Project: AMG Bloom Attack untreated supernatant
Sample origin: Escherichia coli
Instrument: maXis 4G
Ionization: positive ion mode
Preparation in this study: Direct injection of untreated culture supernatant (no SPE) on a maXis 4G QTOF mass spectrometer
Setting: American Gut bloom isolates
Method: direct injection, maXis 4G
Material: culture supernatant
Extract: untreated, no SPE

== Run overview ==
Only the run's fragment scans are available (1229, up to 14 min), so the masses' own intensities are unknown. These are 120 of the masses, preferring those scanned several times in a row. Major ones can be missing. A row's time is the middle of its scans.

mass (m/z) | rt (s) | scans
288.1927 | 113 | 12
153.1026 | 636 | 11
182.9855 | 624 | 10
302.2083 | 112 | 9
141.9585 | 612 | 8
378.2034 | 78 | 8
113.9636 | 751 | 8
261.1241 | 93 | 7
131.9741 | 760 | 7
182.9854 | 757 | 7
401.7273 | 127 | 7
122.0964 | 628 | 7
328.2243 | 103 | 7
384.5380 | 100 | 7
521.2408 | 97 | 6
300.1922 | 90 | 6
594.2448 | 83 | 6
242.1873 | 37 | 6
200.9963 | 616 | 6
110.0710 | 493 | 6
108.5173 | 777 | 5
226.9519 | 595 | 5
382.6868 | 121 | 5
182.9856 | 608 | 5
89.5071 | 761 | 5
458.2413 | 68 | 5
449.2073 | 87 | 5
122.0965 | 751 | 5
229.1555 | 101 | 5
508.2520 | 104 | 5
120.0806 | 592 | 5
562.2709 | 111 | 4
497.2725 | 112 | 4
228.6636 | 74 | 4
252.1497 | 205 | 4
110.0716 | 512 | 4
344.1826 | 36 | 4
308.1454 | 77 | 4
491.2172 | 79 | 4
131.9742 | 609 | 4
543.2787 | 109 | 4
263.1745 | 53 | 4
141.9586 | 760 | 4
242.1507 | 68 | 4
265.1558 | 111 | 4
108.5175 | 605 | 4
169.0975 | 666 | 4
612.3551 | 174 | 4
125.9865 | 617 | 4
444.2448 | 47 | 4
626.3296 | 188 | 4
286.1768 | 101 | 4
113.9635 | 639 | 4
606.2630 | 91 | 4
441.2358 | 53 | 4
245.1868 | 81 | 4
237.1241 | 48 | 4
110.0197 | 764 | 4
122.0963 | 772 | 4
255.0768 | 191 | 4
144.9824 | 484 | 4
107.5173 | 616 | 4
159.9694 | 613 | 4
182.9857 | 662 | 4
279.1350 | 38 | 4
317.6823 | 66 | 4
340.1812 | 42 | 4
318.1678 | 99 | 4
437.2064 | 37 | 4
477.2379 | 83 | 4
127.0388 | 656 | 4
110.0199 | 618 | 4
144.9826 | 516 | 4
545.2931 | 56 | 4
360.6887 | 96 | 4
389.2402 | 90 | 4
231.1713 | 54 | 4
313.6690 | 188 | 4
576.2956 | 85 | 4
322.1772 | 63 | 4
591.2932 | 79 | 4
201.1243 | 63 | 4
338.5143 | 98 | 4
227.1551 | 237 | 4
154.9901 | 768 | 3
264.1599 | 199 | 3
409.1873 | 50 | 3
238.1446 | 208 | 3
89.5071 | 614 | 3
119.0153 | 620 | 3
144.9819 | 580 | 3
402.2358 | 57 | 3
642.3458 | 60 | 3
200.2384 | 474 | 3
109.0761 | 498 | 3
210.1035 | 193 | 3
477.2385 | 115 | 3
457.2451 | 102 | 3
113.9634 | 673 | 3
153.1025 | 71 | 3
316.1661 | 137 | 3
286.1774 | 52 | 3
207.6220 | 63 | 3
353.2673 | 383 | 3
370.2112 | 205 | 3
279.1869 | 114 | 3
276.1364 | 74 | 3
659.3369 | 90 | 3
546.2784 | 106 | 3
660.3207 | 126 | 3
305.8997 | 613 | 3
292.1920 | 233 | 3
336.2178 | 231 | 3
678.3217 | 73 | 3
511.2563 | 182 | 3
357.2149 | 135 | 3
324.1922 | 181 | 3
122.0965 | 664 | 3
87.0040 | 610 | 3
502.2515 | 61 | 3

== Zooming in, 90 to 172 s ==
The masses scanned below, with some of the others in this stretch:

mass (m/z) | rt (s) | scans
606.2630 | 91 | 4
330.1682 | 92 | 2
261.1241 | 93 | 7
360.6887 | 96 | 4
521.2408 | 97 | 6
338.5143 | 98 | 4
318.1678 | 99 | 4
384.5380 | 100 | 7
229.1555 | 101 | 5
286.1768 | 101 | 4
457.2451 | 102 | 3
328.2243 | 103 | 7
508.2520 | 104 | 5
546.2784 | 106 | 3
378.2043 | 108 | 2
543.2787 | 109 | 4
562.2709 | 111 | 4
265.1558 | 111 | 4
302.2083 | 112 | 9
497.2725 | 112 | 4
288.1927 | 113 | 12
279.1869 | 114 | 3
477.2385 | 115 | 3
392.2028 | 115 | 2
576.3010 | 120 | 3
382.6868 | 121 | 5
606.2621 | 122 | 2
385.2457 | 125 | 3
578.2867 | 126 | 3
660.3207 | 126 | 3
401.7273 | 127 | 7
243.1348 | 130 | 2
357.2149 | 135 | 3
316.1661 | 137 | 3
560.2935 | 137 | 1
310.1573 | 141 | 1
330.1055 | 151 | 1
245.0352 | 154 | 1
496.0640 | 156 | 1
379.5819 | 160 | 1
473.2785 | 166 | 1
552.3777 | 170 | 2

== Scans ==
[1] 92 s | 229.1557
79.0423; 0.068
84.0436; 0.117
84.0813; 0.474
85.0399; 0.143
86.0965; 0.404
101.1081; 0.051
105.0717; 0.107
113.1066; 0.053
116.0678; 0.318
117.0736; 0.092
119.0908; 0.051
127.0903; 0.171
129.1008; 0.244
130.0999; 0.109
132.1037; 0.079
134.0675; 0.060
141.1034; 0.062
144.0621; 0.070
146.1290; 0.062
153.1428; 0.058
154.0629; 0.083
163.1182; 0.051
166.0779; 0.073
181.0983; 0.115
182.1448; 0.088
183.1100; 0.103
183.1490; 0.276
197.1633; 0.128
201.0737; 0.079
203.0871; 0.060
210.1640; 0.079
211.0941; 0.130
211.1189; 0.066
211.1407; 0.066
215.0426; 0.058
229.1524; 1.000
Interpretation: Mass differences fit CH2O2 to 183.1490. Low-mass fragments fit 113.1066 C6H13N2+, 101.1081 C5H13N2+, 86.0965 C5H12N+, 85.0399 C3H5N2O+, 84.0813 C5H10N+, 84.0436 C4H6NO+.

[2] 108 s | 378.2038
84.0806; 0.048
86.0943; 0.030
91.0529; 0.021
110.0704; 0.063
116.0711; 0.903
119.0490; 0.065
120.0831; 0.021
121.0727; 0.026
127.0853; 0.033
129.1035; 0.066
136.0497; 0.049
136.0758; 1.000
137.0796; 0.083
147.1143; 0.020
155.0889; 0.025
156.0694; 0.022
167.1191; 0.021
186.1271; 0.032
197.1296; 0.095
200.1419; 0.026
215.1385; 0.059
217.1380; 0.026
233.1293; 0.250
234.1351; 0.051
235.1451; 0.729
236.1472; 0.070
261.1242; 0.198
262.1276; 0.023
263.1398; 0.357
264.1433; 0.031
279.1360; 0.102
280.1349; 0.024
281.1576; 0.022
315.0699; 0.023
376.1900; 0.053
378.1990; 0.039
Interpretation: [M+H]+ of C19H27N3O5; a weak lead is Tyr-Val-Pro, CC(C)C(NC(=O)C(N)Cc1ccc(O)cc1)C(=O)N1CCCC1C(=O)O or something close to it.
Peak formulas, by exact mass: m/z 378.1990 C19H28N3O5+ precursor; m/z 279.1360 C17H17N3O+•; m/z 263.1398 C14H19N2O3+; m/z 261.1242 C14H17N2O3+; m/z 235.1451 C13H19N2O2+; m/z 233.1293 C13H17N2O2+; m/z 215.1385 C10H19N2O3+; m/z 197.1296 C10H17N2O2+; m/z 136.0758 C8H10NO+; m/z 136.0497 C6H6N3O+; m/z 119.0490 C8H7O+; m/z 116.0711 C5H10NO2+; m/z 110.0704 C5H8N3+; m/z 84.0806 C5H10N+

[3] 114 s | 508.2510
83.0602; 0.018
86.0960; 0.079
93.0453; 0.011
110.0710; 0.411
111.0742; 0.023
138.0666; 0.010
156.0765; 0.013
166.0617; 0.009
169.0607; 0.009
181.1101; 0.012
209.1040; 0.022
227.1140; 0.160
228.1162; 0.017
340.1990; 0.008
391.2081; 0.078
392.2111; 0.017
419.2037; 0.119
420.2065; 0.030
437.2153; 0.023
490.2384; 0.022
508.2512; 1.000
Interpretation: Ion C22H34N7O7+, likely [M+H]+ of C22H33N7O7; structure open.
Structure candidates for C22H33N7O7 [M+H]+, most likely first: 0.21 CCC(C)C(NC(=O)CNC(=O)C1CCC(=O)N1)C(=O)NC(Cc1cnc[nH]1)C(=O)NC(C)C(=O)O (in silico); 0.79 something else
Peak formulas, by exact mass: m/z 508.2512 C22H34N7O7+ precursor; m/z 490.2384 C22H32N7O6+ (H2O lost); m/z 437.2153 C19H29N6O6+ (C3H5NO lost); m/z 419.2037 C19H27N6O5+ (C3H7NO2 lost); m/z 391.2081 C18H27N6O4+; m/z 227.1140 C9H15N4O3+; m/z 209.1040 C9H13N4O2+; m/z 110.0710 C5H8N3+; m/z 86.0960 C5H12N+; m/z 83.0602 C4H7N2+

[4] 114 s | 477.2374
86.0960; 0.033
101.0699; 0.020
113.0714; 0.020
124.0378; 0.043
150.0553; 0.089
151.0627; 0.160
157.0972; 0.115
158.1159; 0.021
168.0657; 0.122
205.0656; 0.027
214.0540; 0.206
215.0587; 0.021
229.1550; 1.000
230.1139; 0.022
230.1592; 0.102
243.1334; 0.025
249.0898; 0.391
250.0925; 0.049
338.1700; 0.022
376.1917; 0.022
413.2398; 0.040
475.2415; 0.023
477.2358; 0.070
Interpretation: Ion C20H37N4O7S+, likely [M+H]+ of C20H36N4O7S; structure open. Class: Polypeptides.
Structure candidates for C20H36N4O7S [M+H]+, most likely first: 0.08 CCC(C)C(NC(=O)C1CCCN1C(=O)C(CCS(C)=O)NC(=O)C(N)C(C)O)C(=O)O (in silico); 0.03 CC(C)CC(NC(=O)C1CCCN1C(=O)C(CCS(C)=O)NC(=O)C(N)C(C)O)C(=O)O (in silico); 0.89 something else
Peak formulas, by exact mass: m/z 477.2358 C20H37N4O7S+ precursor; m/z 229.1550 C11H21N2O3+; m/z 168.0657 C8H10NO3+; m/z 157.0972 C7H13N2O2+; m/z 151.0627 C8H9NO2+•; m/z 150.0553 C8H8NO2+

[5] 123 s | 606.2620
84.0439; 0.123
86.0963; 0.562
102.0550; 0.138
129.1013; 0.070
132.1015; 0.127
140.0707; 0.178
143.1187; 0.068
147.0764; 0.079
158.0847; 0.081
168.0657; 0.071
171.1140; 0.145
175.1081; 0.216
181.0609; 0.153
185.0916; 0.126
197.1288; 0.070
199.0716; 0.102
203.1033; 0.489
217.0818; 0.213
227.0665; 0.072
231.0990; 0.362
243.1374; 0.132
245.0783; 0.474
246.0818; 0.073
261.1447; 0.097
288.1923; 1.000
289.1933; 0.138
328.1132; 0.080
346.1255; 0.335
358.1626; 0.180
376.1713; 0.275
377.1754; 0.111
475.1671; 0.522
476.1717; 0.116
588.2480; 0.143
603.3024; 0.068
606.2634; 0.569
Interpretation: Ion C24H40N5O13+, likely [M+H]+ of C24H39N5O13; structure open.
Peak formulas, by exact mass: m/z 606.2634 C24H40N5O13+ precursor; m/z 588.2480 C24H38N5O12+ (H2O lost); m/z 475.1671 C18H27N4O11+; m/z 376.1713 C15H26N3O8+; m/z 328.1132 C13H18N3O7+; m/z 288.1923 C13H26N3O4+; m/z 261.1447 C11H21N2O5+; m/z 245.0783 C12H11N3O3+•; m/z 243.1374 C16H19O2+; m/z 231.0990 C12H13N3O2+•; m/z 227.0665 C9H11N2O5+; m/z 217.0818 C8H13N2O5+; m/z 203.1033 C8H15N2O4+; m/z 199.0716 C8H11N2O4+; m/z 197.1288 C10H17N2O2+; m/z 185.0916 C8H13N2O3+; m/z 181.0609 C8H9N2O3+; m/z 175.1081 C7H15N2O3+; m/z 168.0657 C8H10NO3+; m/z 147.0764 C5H11N2O3+; m/z 143.1187 C7H15N2O+; m/z 140.0707 C7H10NO2+; m/z 132.1015 C6H14NO2+; m/z 129.1013 C6H13N2O+; m/z 102.0550 C4H8NO2+; m/z 86.0963 C5H12N+; m/z 84.0439 C4H6NO+

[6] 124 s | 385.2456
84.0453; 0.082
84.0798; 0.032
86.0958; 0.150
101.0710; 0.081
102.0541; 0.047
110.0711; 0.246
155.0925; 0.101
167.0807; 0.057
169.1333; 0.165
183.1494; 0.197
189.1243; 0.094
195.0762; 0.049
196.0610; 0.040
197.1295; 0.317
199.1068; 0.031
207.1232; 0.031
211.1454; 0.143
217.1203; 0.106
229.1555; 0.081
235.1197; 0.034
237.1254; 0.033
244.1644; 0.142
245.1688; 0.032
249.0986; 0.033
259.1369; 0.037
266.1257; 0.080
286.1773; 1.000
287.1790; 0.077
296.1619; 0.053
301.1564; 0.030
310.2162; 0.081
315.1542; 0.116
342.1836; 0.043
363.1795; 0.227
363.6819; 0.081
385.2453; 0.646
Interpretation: Ion C18H33N4O5+, likely [M+H]+ of C18H32N4O5; structure open.
Structure candidates for C18H32N4O5 [M+H]+, most likely first: 0.15 CC(C)CC(NC(=O)C1CCCN1C(=O)C(N)C(C)C)C(=O)NCC(=O)O (in silico); 0.04 CCC(C)C(NC(=O)C1CCCN1C(=O)C(N)C(C)C)C(=O)NCC(=O)O (in silico); 0.81 something else
Peak formulas, by exact mass: m/z 385.2453 C18H33N4O5+ precursor; m/z 244.1644 C11H22N3O3+; m/z 229.1555 C11H21N2O3+; m/z 197.1295 C10H17N2O2+; m/z 195.0762 C9H11N2O3+; m/z 189.1243 C8H17N2O3+; m/z 183.1494 C10H19N2O+; m/z 169.1333 C9H17N2O+; m/z 167.0807 C8H11N2O2+; m/z 155.0925 C6H11N4O+; m/z 110.0711 C5H8N3+; m/z 102.0541 C4H8NO2+; m/z 101.0710 C4H9N2O+; m/z 86.0958 C5H12N+; m/z 84.0453 C4H6NO+

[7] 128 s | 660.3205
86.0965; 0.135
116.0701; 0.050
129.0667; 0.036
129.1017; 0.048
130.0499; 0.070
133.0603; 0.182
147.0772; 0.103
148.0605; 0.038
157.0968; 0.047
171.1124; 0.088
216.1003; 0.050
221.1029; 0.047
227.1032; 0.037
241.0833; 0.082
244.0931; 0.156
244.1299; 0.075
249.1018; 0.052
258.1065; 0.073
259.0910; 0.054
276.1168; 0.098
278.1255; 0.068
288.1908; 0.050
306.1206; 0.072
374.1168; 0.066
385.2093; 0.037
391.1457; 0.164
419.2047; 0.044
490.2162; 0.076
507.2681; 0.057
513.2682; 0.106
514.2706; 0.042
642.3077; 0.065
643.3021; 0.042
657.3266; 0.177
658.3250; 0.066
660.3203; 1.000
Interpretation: Ion C27H46N7O12+, likely [M+H]+ of C27H45N7O12; structure open.
Peak formulas, by exact mass: m/z 660.3203 C27H46N7O12+ precursor; m/z 642.3077 C27H44N7O11+ (H2O lost); m/z 391.1457 C14H23N4O9+; m/z 288.1908 C13H26N3O4+; m/z 278.1255 C12H16N5O3+; m/z 276.1168 C8H16N6O5+•; m/z 249.1018 C16H13N2O+; m/z 241.0833 C11H9N6O+; m/z 171.1124 C8H15N2O2+; m/z 157.0968 C7H13N2O2+; m/z 148.0605 C5H10NO4+; m/z 147.0772 C5H11N2O3+; m/z 133.0603 C4H9N2O3+; m/z 130.0499 C5H8NO3+; m/z 129.1017 C6H13N2O+; m/z 129.0667 C5H9N2O2+; m/z 116.0701 C5H10NO2+; m/z 86.0965 C5H12N+

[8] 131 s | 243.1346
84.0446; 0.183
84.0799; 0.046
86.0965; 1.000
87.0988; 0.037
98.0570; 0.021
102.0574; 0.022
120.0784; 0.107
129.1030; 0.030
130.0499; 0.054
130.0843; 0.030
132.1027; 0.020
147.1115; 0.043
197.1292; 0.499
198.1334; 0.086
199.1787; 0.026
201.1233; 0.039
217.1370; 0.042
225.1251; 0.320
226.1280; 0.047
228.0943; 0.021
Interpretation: Ion C11H19N2O4+, likely [M+H]+ of C11H18N2O4; structure open.
Structure candidates for C11H18N2O4 [M+H]+, most likely first: 0.38 CC(C)CC1NC(=O)C(CCC(=O)O)NC1=O; 0.06 Pyroglutamylleucine, CC(C)CC(NC(=O)C1CCC(=O)N1)C(=O)O; 0.06 3-(5-butan-2-yl-3,6-dioxopiperazin-2-yl)propanoic acid, CCC(C)C1NC(=O)C(CCC(=O)O)NC1=O; 0.50 something else
Peak formulas, by exact mass: m/z 197.1292 C10H17N2O2+ (CH2O2 lost); m/z 130.0499 C5H8NO3+; m/z 86.0965 C5H12N+; m/z 84.0799 C5H10N+; m/z 84.0446 C4H6NO+

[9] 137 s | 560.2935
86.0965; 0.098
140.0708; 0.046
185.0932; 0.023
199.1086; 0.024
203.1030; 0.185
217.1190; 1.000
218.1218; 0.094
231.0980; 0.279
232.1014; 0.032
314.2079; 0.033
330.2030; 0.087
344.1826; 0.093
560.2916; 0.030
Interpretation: Ion C24H42N5O10+, likely [M+H]+ of C24H41N5O10; structure open.
Structure candidates for C24H41N5O10 [M+H]+, most likely first: 0.12 CCC(C)C(NC(=O)C(CCC(=O)O)NC(=O)C(N)C(C)O)C(=O)N1CCCC1C(=O)NC(C(=O)O)C(C)O (in silico); 0.07 CC(C)CC(NC(=O)C(CCC(=O)O)NC(=O)C(N)C(C)O)C(=O)N1CCCC1C(=O)NC(C(=O)O)C(C)O (in silico); 0.81 something else
Peak formulas, by exact mass: m/z 560.2916 C24H42N5O10+ precursor; m/z 330.2030 C15H28N3O5+; m/z 231.0980 C9H15N2O5+; m/z 217.1190 C9H17N2O4+; m/z 203.1030 C8H15N2O4+; m/z 140.0708 C7H10NO2+; m/z 86.0965 C5H12N+

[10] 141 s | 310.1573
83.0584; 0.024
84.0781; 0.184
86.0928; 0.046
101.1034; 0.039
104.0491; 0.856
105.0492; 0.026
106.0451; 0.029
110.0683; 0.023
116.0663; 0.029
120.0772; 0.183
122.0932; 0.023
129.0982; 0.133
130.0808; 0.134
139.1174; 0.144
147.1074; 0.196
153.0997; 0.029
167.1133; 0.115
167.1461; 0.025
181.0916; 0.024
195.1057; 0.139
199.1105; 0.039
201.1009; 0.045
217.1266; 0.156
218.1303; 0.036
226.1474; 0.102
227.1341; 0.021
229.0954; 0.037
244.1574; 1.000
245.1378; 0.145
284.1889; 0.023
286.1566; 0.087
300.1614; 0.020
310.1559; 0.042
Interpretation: Formula candidates: C18H20N3O2+, score 0.13. Low-mass fragments fit 104.0491 C7H6N+.

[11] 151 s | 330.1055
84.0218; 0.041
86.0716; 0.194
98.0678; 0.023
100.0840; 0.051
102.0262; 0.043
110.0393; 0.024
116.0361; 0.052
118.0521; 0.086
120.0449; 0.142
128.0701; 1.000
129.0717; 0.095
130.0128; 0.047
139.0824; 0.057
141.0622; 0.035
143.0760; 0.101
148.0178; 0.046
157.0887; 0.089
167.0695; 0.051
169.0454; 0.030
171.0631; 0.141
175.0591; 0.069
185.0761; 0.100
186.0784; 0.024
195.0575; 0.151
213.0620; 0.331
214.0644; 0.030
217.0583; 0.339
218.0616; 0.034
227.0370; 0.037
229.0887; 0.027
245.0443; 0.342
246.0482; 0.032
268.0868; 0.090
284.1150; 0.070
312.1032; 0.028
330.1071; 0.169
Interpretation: Not annotated.

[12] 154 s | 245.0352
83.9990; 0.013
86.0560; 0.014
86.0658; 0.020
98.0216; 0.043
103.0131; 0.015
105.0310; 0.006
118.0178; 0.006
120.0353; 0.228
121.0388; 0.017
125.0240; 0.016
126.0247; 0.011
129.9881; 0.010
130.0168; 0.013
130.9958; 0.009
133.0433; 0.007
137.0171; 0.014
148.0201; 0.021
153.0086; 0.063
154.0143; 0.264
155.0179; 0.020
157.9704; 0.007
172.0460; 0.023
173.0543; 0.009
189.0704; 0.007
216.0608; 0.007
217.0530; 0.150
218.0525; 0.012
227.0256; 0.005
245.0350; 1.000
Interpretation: Likely calcium adduct ion: CaC9H12NO3Na+.

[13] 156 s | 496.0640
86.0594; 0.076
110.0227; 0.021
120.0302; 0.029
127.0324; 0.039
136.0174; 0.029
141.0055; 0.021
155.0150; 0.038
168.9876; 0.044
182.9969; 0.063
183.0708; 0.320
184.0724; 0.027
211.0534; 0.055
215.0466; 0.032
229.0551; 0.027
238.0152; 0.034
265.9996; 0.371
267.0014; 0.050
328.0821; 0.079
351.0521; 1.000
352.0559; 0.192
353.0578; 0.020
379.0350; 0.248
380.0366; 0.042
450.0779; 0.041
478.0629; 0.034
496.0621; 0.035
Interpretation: Likely metal adduct ion.

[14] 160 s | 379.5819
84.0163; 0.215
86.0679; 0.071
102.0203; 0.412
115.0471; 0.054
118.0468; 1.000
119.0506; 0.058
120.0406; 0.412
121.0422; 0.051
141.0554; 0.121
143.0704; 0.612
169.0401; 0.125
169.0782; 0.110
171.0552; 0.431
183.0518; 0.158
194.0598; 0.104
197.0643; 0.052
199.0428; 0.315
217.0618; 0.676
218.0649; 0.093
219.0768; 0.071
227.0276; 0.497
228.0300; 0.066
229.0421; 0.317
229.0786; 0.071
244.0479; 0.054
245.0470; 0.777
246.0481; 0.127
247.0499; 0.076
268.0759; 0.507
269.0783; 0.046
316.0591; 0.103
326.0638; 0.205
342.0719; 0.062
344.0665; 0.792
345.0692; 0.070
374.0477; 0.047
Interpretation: Low-mass fragments fit 143.0704 C7H11O3+, 141.0554 C7H9O3+.

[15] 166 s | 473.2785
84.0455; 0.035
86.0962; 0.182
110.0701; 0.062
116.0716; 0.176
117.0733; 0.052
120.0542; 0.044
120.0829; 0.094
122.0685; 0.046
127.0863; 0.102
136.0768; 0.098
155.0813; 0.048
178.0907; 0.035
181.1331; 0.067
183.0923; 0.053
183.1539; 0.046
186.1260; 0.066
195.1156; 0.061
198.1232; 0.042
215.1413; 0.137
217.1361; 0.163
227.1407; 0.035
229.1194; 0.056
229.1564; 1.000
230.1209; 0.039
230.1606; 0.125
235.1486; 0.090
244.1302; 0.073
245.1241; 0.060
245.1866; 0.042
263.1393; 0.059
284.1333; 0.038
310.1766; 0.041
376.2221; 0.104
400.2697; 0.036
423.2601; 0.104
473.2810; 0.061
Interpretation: Ion C25H37N4O5+, likely [M+H]+ of C25H36N4O5; structure open.
Structure candidates for C25H36N4O5 [M+H]+, most likely first: 0.08 CCC(C)C(NC(=O)C1CCCN1C(=O)C(Cc1ccccc1)NC(=O)C1CCCN1)C(=O)O (in silico); 0.06 CC(C)CC(NC(=O)C1CCCN1C(=O)C(Cc1ccccc1)NC(=O)C1CCCN1)C(=O)O (in silico); 0.86 something else
Peak formulas, by exact mass: m/z 473.2810 C25H37N4O5+ precursor; m/z 423.2601 C21H35N4O5+ (C4H2 lost); m/z 376.2221 C20H30N3O4+ (C5H7NO lost); m/z 310.1766 C15H24N3O4+; m/z 263.1393 C14H19N2O3+; m/z 245.1866 C12H25N2O3+; m/z 245.1241 C9H17N4O4+; m/z 235.1486 C18H19+; m/z 229.1564 C14H19N3+•; m/z 229.1194 C10H17N2O4+; m/z 215.1413 C13H17N3+•; m/z 198.1232 C9H16N3O2+; m/z 195.1156 C15H15+; m/z 183.0923 C12H11N2+; m/z 181.1331 C10H17N2O+; m/z 155.0813 C7H11N2O2+; m/z 127.0863 C6H11N2O+; m/z 110.0701 C5H8N3+; m/z 86.0962 C5H12N+

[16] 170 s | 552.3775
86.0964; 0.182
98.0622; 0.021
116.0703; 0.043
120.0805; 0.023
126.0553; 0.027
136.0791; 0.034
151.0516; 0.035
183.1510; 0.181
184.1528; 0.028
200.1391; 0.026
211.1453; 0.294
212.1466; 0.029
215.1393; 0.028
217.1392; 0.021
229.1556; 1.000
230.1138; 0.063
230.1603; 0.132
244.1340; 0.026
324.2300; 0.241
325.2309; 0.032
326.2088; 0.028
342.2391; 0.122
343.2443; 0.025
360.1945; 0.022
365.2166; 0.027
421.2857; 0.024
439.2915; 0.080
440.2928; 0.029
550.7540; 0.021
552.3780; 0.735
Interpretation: Ion C28H50N5O6+, likely [M+H]+ of C28H49N5O6; structure open.
Structure candidates for C28H49N5O6 [M+H]+, most likely first: 0.10 CCC(C)C(N)C(=O)N1CCCC1C(=O)NC(C(=O)N1CCCC1C(=O)NC(C(=O)O)C(C)CC)C(C)CC (in silico); 0.04 CC(C)CC(N)C(=O)N1CCCC1C(=O)NC(CC(C)C)C(=O)N1CCCC1C(=O)NC(CC(C)C)C(=O)O; 0.86 something else
Peak formulas, by exact mass: m/z 552.3780 C28H50N5O6+ precursor; m/z 439.2915 C22H39N4O5+; m/z 342.2391 C17H32N3O4+; m/z 230.1138 C9H16N3O4+; m/z 229.1556 C11H21N2O3+; m/z 211.1453 C11H19N2O2+; m/z 116.0703 C5H10NO2+; m/z 86.0964 C5H12N+

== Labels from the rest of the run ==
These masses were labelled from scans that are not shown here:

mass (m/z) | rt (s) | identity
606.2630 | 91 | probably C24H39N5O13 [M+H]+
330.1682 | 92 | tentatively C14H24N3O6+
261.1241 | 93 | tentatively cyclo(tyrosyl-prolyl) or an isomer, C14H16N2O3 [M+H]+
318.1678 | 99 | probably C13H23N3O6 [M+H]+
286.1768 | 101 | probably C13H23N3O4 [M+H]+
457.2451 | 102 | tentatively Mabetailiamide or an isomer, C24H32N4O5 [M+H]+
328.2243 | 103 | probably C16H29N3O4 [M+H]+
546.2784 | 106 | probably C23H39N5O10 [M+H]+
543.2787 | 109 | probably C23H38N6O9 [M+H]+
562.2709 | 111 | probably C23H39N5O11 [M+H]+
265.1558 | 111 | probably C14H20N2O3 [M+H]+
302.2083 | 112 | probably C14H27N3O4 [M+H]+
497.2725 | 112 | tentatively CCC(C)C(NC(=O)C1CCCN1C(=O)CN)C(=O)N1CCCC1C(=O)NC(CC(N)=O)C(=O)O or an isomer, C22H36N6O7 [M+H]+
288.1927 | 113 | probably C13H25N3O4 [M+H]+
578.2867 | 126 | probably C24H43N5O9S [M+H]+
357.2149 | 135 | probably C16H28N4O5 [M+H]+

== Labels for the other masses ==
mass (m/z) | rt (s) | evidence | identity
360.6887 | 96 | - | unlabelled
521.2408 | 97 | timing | probably [2M+H]+ of the molecule that gives 261.1241 (tentatively cyclo(tyrosyl-prolyl) or an isomer)
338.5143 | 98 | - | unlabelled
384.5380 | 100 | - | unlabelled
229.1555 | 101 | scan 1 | unlabelled
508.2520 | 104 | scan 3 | probably C22H33N7O7 [M+H]+
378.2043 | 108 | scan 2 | tentatively Tyr-Val-Pro or an isomer, C19H27N3O5 [M+H]+
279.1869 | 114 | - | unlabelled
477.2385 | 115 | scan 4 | probably C20H36N4O7S [M+H]+
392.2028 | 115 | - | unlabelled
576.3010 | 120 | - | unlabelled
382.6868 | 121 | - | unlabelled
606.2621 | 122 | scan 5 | probably C24H39N5O13 [M+H]+
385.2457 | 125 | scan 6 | probably C18H32N4O5 [M+H]+
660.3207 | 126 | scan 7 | probably C27H45N7O12 [M+H]+
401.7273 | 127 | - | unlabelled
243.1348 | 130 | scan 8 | probably C11H18N2O4 [M+H]+
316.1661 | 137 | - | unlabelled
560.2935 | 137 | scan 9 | probably C24H41N5O10 [M+H]+
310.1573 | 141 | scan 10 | unlabelled
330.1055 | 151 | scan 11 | unlabelled
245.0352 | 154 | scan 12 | probably a calcium adduct ion
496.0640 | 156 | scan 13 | probably a metal adduct ion
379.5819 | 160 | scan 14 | unlabelled
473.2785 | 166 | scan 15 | probably C25H36N4O5 [M+H]+
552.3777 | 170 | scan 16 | probably C28H49N5O6 [M+H]+

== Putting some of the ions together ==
- At 93 s, 2 masses probably come from one molecule, tentatively cyclo(tyrosyl-prolyl) or an isomer (C14H16N2O3): 261.1241 [M+H]+ and 521.2408 [2M+H]+.